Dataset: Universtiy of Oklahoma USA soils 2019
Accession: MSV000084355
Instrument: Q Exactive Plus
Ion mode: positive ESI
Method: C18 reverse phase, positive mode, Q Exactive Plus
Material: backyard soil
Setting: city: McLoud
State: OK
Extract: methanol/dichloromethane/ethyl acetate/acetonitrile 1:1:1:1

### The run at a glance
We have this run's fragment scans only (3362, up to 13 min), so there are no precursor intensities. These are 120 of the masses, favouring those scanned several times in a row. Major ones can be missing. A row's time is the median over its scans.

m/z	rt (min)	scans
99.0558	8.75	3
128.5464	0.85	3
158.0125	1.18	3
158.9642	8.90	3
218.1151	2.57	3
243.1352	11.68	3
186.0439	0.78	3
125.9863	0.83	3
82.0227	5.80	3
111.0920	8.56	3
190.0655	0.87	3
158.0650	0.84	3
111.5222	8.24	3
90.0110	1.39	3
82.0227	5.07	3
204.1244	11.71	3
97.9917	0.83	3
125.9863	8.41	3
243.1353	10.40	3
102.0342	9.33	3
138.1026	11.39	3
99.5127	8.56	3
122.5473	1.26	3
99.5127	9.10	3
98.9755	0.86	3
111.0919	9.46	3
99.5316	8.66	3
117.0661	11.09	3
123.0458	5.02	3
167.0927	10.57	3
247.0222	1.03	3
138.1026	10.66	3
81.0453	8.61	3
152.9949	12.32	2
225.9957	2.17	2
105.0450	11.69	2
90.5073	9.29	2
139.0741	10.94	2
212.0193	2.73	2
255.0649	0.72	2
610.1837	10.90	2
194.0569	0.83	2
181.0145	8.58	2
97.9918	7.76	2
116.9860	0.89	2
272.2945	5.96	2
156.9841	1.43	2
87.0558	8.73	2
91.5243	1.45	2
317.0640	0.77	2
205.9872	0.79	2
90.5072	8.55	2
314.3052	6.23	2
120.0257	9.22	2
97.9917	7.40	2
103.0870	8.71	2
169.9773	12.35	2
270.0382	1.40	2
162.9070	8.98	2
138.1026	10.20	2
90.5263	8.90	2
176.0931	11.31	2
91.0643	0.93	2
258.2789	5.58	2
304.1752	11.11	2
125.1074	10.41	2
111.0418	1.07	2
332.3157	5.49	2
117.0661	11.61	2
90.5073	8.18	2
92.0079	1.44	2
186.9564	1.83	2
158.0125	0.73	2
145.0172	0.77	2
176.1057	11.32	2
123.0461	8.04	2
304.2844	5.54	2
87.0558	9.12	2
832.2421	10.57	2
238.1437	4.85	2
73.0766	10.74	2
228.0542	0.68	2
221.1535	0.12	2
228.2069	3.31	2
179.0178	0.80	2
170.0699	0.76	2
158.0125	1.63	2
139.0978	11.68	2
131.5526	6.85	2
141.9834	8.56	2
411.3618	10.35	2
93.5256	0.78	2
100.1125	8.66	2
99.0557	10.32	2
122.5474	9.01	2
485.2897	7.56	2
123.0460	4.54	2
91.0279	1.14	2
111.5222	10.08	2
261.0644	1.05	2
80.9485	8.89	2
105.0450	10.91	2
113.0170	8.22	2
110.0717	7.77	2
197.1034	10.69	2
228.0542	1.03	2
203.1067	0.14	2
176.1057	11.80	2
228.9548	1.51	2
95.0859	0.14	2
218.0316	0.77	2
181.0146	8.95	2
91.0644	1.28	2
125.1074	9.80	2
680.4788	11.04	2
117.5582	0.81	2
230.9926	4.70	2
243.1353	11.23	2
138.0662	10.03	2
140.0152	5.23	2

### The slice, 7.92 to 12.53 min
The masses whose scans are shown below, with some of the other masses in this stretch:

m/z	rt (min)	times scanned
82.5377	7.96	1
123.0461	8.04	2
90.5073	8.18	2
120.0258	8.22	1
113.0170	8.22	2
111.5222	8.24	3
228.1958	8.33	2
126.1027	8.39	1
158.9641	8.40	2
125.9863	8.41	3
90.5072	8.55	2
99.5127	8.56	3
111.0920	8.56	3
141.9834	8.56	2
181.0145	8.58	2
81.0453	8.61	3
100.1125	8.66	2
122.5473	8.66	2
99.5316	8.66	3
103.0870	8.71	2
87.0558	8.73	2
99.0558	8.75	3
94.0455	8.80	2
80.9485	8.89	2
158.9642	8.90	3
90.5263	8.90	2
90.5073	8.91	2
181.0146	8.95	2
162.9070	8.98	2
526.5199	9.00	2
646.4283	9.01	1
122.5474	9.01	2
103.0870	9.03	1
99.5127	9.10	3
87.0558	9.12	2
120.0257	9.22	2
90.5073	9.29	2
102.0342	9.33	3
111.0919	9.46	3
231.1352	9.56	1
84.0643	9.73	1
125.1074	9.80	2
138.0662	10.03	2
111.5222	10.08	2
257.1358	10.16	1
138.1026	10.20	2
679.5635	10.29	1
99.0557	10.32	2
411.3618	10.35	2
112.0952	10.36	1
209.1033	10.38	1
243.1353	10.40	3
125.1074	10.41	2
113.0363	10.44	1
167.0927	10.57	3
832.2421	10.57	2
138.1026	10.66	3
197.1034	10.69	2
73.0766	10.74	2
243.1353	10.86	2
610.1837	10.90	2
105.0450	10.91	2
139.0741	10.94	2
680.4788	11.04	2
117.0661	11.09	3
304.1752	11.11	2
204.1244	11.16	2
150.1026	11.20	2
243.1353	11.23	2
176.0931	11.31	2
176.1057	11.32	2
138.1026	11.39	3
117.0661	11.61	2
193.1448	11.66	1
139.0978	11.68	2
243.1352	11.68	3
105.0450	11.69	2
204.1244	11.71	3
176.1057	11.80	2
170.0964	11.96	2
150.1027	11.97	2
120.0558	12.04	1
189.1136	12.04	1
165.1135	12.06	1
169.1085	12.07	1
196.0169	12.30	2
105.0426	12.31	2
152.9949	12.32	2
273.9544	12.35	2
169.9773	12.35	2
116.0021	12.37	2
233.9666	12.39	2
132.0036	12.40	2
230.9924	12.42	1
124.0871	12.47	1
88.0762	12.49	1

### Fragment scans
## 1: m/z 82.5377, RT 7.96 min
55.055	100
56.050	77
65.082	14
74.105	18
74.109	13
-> No annotation.

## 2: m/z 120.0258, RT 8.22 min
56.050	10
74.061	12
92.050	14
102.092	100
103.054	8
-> Unassigned.

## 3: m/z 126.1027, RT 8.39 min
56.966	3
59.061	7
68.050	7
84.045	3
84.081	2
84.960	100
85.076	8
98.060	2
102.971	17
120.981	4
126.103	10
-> Ion formula probably C6H12N3+. Some main peaks are unassigned, so the spectrum may be mixed.

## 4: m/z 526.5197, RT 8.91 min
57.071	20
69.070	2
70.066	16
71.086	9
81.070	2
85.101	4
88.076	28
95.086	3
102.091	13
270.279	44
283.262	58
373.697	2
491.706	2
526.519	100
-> Ion formula C33H68NO3+; adduct and structure open. (p = 0.98).
Peaks:
  57.071 C4H9+
  69.070 C5H9+
  71.086 C5H11+
  85.101 C6H13+
  95.086 C7H11+
  270.279 C17H36NO+
  526.519 C33H68NO3+ (precursor)

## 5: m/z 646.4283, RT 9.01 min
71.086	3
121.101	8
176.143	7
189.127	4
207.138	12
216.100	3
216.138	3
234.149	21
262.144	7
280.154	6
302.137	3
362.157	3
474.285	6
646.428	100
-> C35H61NNaO8+; most likely C35H61NO8 as [M+Na]+. No structure assigned. A better scan would help confirm this. (p = 0.70).
Peaks:
  71.086 C5H11+
  121.101 C9H13+
  176.143 C12H18N+
  189.127 C13H17O+
  207.138 C13H19O2+
  216.100 C11H15NNaO2+
  216.138 C14H18NO+
  234.149 C14H20NO2+
  262.144 C15H20NO3+
  280.154 C15H22NO4+
  302.137 C15H21NNaO4+
  474.285 C25H41NNaO6+
  646.428 C35H61NNaO8+ (precursor)

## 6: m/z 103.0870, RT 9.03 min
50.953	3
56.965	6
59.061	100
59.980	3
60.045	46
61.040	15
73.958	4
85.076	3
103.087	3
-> C4H11N2O+; most likely C4H10N2O as [M+H]+. No structure assigned. (p = 0.84).
Chance of each structure for C4H10N2O [M+H]+:
  2,5-dimethyl-1,3,4-oxadiazolidine, CC1NNC(C)O1 (0.07)
  N',N'-dimethylacetohydrazide, CC(=O)NN(C)C (0.04)
  not listed (0.89)
Peaks:
  59.061 C2H7N2+
  60.045 C2H6NO+
  103.087 C4H11N2O+ (precursor)

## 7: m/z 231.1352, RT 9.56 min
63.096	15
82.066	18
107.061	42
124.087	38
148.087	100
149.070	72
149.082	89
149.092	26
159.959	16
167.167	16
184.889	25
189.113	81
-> By mass alone: 149.082 C7H9N4+, 148.087 C8H10N3+, 124.087 C6H10N3+, 82.066 C5H8N+.

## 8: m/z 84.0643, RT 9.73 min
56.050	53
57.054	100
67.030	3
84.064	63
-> Mass differences fit HCN to 57.054.

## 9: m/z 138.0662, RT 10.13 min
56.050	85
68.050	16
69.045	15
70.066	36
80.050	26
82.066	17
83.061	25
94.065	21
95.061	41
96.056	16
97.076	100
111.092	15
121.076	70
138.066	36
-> Ion formula C6H8N3O+; adduct and structure open. (p = 1.00).
Peaks:
  56.050 C3H6N+
  68.050 C4H6N+
  69.045 C3H5N2+
  70.066 C4H8N+
  80.050 C5H6N+
  82.066 C5H8N+
  83.061 C4H7N2+
  95.061 C5H7N2+
  96.056 C4H6N3+
  138.066 C6H8N3O+ (precursor)

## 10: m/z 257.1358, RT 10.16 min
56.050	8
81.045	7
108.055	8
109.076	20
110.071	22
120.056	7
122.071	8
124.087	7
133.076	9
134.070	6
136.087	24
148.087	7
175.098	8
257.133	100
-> By mass alone: 148.087 C8H10N3+, 136.087 C7H10N3+, 133.076 C8H9N2+, 124.087 C6H10N3+, 122.071 C6H8N3+, 120.056 C6H6N3+, 110.071 C5H8N3+, 109.076 C6H9N2+, 108.055 C5H6N3+. Possible markers: 110.071 (histidine immonium). Tentative formulas, best first: C9H17N6O3+, score 0.25.

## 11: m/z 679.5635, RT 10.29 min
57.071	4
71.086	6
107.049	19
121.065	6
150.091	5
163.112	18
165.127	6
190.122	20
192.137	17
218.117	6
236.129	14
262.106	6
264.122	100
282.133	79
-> By mass alone: 121.065 C8H9O+, 107.049 C7H7O+, 71.086 C5H11+.

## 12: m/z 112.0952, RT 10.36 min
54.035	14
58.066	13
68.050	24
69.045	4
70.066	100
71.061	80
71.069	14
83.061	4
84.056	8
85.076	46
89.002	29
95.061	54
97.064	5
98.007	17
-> Ion formula probably C6H11N2+. The selected precursor is its M+1 isotope peak. (p = 0.74)

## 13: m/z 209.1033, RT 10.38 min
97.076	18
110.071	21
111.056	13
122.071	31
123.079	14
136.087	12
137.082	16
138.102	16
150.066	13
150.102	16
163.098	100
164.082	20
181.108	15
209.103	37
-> C9H13N4O2+; most likely C9H12N4O2 as [M+H]+. No structure assigned. (p = 0.76).
Peaks:
  97.076 C5H9N2+
  110.071 C5H8N3+
  111.056 C5H7N2O+
  122.071 C6H8N3+
  123.079 C6H9N3+•
  136.087 C7H10N3+
  137.082 C6H9N4+
  138.102 C7H12N3+
  150.066 C7H8N3O+
  150.102 C8H12N3+
  163.098 C8H11N4+
  164.082 C8H10N3O+
  181.108 C8H13N4O+
  209.103 C9H13N4O2+ (precursor)

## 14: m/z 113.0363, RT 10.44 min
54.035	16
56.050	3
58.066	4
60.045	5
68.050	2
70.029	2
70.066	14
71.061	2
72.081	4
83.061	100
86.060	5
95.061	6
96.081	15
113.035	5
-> C4H5N2O2+; most likely C4H4N2O2 as [M+H]+. No structure assigned. Some main peaks are unassigned, so the spectrum may be mixed.

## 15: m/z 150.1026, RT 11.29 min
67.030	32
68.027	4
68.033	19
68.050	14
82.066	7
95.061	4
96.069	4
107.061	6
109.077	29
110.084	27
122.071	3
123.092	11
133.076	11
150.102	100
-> Ion formula C8H12N3+; adduct and structure open. A better scan would help confirm this. (p = 0.95).
Peaks:
  67.030 C3H3N2+
  68.050 C4H6N+
  82.066 C5H8N+
  95.061 C5H7N2+
  107.061 C6H7N2+
  109.077 C6H9N2+
  122.071 C6H8N3+
  123.092 C7H11N2+
  133.076 C8H9N2+
  150.102 C8H12N3+ (precursor)

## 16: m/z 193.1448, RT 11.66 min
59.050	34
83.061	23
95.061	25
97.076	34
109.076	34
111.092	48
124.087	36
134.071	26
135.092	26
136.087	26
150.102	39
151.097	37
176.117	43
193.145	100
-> Ion formula probably C10H17N4+. (p = 0.81).
Peaks:
  83.061 C4H7N2+
  95.061 C5H7N2+
  97.076 C5H9N2+
  109.076 C6H9N2+
  111.092 C6H11N2+
  124.087 C6H10N3+
  134.071 C7H8N3+
  135.092 C8H11N2+
  136.087 C7H10N3+
  150.102 C8H12N3+
  151.097 C7H11N4+
  193.145 C10H17N4+ (precursor)

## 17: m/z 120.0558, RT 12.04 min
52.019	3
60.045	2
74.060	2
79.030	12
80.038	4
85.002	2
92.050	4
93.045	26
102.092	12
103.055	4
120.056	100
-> Ion formula C6H6N3+; adduct and structure open. (p = 1.00).
Peaks:
  52.019 C3H2N+
  79.030 C4H3N2+
  80.038 C4H4N2+•
  93.045 C5H5N2+
  120.056 C6H6N3+ (precursor)

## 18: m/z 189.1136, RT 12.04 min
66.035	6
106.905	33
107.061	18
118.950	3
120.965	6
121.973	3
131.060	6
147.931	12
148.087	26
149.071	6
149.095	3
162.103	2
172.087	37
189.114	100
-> Ion formula C10H13N4+; adduct and structure open. (p = 0.93).
Peaks:
  66.035 C4H4N+
  107.061 C6H7N2+
  131.060 C8H7N2+
  148.087 C8H10N3+
  162.103 C9H12N3+
  172.087 C10H10N3+
  189.114 C10H13N4+ (precursor)

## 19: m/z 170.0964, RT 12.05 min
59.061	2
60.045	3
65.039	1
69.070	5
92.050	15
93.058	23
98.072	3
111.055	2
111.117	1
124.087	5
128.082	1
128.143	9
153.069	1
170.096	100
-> Ion formula C12H12N+; adduct and structure open. (p = 1.00).
Peaks:
  65.039 C5H5+
  92.050 C6H6N+
  93.058 C6H7N+•
  153.069 C12H9+
  170.096 C12H12N+ (precursor)

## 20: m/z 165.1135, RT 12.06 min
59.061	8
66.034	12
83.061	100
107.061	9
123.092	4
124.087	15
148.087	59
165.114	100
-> Ion formula C8H13N4+; adduct and structure open. (p = 1.00).
Peaks:
  59.061 C2H7N2+
  66.034 C4H4N+
  83.061 C4H7N2+
  107.061 C6H7N2+
  124.087 C6H10N3+
  148.087 C8H10N3+
  165.114 C8H13N4+ (precursor)

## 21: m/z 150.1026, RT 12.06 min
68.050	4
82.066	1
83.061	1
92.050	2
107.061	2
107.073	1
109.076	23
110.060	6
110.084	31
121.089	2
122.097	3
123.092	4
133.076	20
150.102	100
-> Ion formula C8H12N3+; adduct and structure open. (p = 1.00).
Peaks:
  68.050 C4H6N+
  82.066 C5H8N+
  83.061 C4H7N2+
  92.050 C6H6N+
  107.061 C6H7N2+
  109.076 C6H9N2+
  123.092 C7H11N2+
  133.076 C8H9N2+
  150.102 C8H12N3+ (precursor)

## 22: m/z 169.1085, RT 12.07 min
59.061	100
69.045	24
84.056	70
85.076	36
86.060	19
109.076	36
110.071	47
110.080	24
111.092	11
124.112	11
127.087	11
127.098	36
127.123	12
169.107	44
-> Ion formula C7H13N4O+; adduct and structure open. (p = 0.99).
Peaks:
  59.061 C2H7N2+
  69.045 C3H5N2+
  84.056 C3H6N3+
  85.076 C4H9N2+
  109.076 C6H9N2+
  110.071 C5H8N3+
  111.092 C6H11N2+
  127.087 C6H11N2O+
  127.098 C5H11N4+
  169.107 C7H13N4O+ (precursor)

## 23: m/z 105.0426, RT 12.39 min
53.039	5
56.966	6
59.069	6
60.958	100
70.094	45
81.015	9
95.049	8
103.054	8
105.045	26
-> By mass alone: 53.039 C4H5+.

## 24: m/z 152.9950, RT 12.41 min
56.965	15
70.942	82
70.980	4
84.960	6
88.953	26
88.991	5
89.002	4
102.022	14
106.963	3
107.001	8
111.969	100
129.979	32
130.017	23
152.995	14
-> Reads as inorganic or metal-containing ion. (p = 0.80)

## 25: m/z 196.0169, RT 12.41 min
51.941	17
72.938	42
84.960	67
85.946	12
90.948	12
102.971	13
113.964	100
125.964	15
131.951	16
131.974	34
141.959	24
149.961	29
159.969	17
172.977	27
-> Reads as inorganic or metal-containing ion. (p = 0.80)

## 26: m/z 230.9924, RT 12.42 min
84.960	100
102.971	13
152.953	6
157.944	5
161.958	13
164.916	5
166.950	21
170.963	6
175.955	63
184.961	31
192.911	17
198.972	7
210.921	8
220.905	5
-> Reads as inorganic or metal-containing ion. (p = 0.80)

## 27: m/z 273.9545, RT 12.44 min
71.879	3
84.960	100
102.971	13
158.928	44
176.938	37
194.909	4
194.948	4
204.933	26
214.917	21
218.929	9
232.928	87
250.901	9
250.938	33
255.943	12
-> Reads as inorganic or metal-containing ion. (p = 0.80)

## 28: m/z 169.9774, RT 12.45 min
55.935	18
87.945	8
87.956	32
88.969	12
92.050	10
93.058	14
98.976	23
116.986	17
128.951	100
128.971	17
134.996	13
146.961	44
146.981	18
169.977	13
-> Reads as inorganic or metal-containing ion. (p = 0.80)

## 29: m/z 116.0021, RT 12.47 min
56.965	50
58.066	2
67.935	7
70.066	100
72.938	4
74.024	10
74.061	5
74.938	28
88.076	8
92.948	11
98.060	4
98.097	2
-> No confident match or formula.

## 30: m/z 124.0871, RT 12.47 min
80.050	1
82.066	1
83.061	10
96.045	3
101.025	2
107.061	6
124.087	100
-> Ion formula C6H10N3+; adduct and structure open. (p = 1.00). Class: Diazines.
Peaks:
  80.050 C5H6N+
  82.066 C5H8N+
  83.061 C4H7N2+
  107.061 C6H7N2+
  124.087 C6H10N3+ (precursor)

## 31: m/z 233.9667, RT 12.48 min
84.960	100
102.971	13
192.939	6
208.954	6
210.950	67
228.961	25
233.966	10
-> Reads as inorganic or metal-containing ion. (p = 0.80)

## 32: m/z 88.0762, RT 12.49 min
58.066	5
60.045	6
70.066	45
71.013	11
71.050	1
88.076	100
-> C4H10NO+; most likely C4H9NO as [M+H]+. No structure assigned. (p = 0.96).
Chance of each structure for C4H9NO [M+H]+:
  2-(1-Aziridinyl)ethanol, OCCN1CC1 (0.09)
  pyrrolidin-3-ol, OC1CCNC1 (0.04)
  not listed (0.87)
Peaks:
  58.066 C3H8N+
  60.045 C2H6NO+
  70.066 C4H8N+
  88.076 C4H10NO+ (precursor)

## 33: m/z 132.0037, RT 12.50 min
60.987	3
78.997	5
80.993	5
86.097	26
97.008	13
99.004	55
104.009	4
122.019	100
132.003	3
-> Probably not a sample metabolite as such: magnesium adduct ion, MgC4H5O2Na+. (p = 0.94)

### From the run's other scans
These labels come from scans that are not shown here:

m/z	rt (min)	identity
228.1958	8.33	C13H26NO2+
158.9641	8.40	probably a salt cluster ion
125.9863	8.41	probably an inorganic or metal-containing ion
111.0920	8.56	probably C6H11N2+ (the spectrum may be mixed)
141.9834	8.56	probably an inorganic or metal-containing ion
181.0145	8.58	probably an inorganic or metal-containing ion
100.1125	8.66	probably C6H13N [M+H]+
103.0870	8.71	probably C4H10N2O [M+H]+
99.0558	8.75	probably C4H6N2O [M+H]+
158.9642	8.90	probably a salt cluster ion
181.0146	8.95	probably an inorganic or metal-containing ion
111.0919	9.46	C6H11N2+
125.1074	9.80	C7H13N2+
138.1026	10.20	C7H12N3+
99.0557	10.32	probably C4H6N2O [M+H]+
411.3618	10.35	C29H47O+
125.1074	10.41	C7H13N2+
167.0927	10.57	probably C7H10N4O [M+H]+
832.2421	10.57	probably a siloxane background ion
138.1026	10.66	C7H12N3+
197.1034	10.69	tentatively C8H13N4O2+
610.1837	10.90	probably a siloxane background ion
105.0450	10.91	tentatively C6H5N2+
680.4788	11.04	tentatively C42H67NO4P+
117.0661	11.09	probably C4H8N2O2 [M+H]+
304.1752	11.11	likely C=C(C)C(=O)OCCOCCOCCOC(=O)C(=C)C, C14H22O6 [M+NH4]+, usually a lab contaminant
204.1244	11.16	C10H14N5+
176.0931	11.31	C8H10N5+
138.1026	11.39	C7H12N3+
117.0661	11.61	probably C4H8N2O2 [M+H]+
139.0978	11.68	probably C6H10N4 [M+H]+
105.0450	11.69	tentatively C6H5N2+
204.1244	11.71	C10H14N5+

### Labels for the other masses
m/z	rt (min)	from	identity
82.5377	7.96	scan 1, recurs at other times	not assigned (perhaps background, or a peak's tail)
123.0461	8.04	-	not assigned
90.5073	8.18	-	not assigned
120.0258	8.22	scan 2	not assigned
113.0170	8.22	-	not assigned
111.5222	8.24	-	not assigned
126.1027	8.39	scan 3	tentatively C6H12N3+ (the spectrum may be mixed)
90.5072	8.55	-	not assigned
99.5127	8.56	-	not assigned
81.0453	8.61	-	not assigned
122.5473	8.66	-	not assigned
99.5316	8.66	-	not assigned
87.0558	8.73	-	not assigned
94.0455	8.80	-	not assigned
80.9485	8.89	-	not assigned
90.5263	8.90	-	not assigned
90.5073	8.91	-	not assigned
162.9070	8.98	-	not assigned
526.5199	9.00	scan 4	C33H68NO3+
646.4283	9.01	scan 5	probably C35H61NO8 [M+Na]+
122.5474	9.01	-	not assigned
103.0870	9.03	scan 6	probably C4H10N2O [M+H]+
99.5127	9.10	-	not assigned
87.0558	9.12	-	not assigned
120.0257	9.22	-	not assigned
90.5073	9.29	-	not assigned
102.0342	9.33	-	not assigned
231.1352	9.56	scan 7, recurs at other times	not assigned (perhaps background, or a peak's tail)
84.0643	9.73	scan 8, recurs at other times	not assigned (perhaps background, or a peak's tail)
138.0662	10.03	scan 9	C6H8N3O+
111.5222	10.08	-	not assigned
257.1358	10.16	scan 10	not assigned
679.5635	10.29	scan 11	not assigned
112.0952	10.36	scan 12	perhaps an isotope peak of C6H11N2+
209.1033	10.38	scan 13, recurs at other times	probably C9H12N4O2 [M+H]+ (perhaps background, or a peak's tail)
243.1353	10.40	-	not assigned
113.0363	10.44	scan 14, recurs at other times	probably C4H4N2O2 [M+H]+ (the spectrum may be mixed) (perhaps background, or a peak's tail)
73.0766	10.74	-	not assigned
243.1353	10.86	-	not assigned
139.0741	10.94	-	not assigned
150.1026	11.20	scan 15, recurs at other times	probably C8H12N3+ (perhaps background, or a peak's tail)
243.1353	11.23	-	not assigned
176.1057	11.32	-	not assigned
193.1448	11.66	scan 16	tentatively C10H17N4+
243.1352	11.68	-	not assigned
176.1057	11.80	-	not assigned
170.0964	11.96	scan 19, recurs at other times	C12H12N+ (perhaps background, or a peak's tail)
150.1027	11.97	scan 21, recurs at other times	C8H12N3+ (perhaps background, or a peak's tail)
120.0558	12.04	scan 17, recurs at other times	C6H6N3+ (perhaps background, or a peak's tail)
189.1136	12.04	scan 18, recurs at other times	C10H13N4+ (perhaps background, or a peak's tail)
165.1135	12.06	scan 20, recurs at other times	C8H13N4+ (perhaps background, or a peak's tail)
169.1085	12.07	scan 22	C7H13N4O+
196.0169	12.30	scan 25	probably an inorganic or metal-containing ion
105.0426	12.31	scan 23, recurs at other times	not assigned (perhaps background, or a peak's tail)
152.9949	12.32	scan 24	probably an inorganic or metal-containing ion
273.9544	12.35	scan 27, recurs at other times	probably an inorganic or metal-containing ion (perhaps background, or a peak's tail)
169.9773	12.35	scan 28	probably an inorganic or metal-containing ion
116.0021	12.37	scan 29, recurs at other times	not assigned (perhaps background, or a peak's tail)
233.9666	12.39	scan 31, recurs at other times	probably an inorganic or metal-containing ion (perhaps background, or a peak's tail)
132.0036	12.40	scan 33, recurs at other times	probably a magnesium adduct ion (perhaps background, or a peak's tail)
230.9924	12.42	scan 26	probably an inorganic or metal-containing ion
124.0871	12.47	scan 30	C6H10N3+
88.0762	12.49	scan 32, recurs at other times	probably C4H9NO [M+H]+ (perhaps background, or a peak's tail)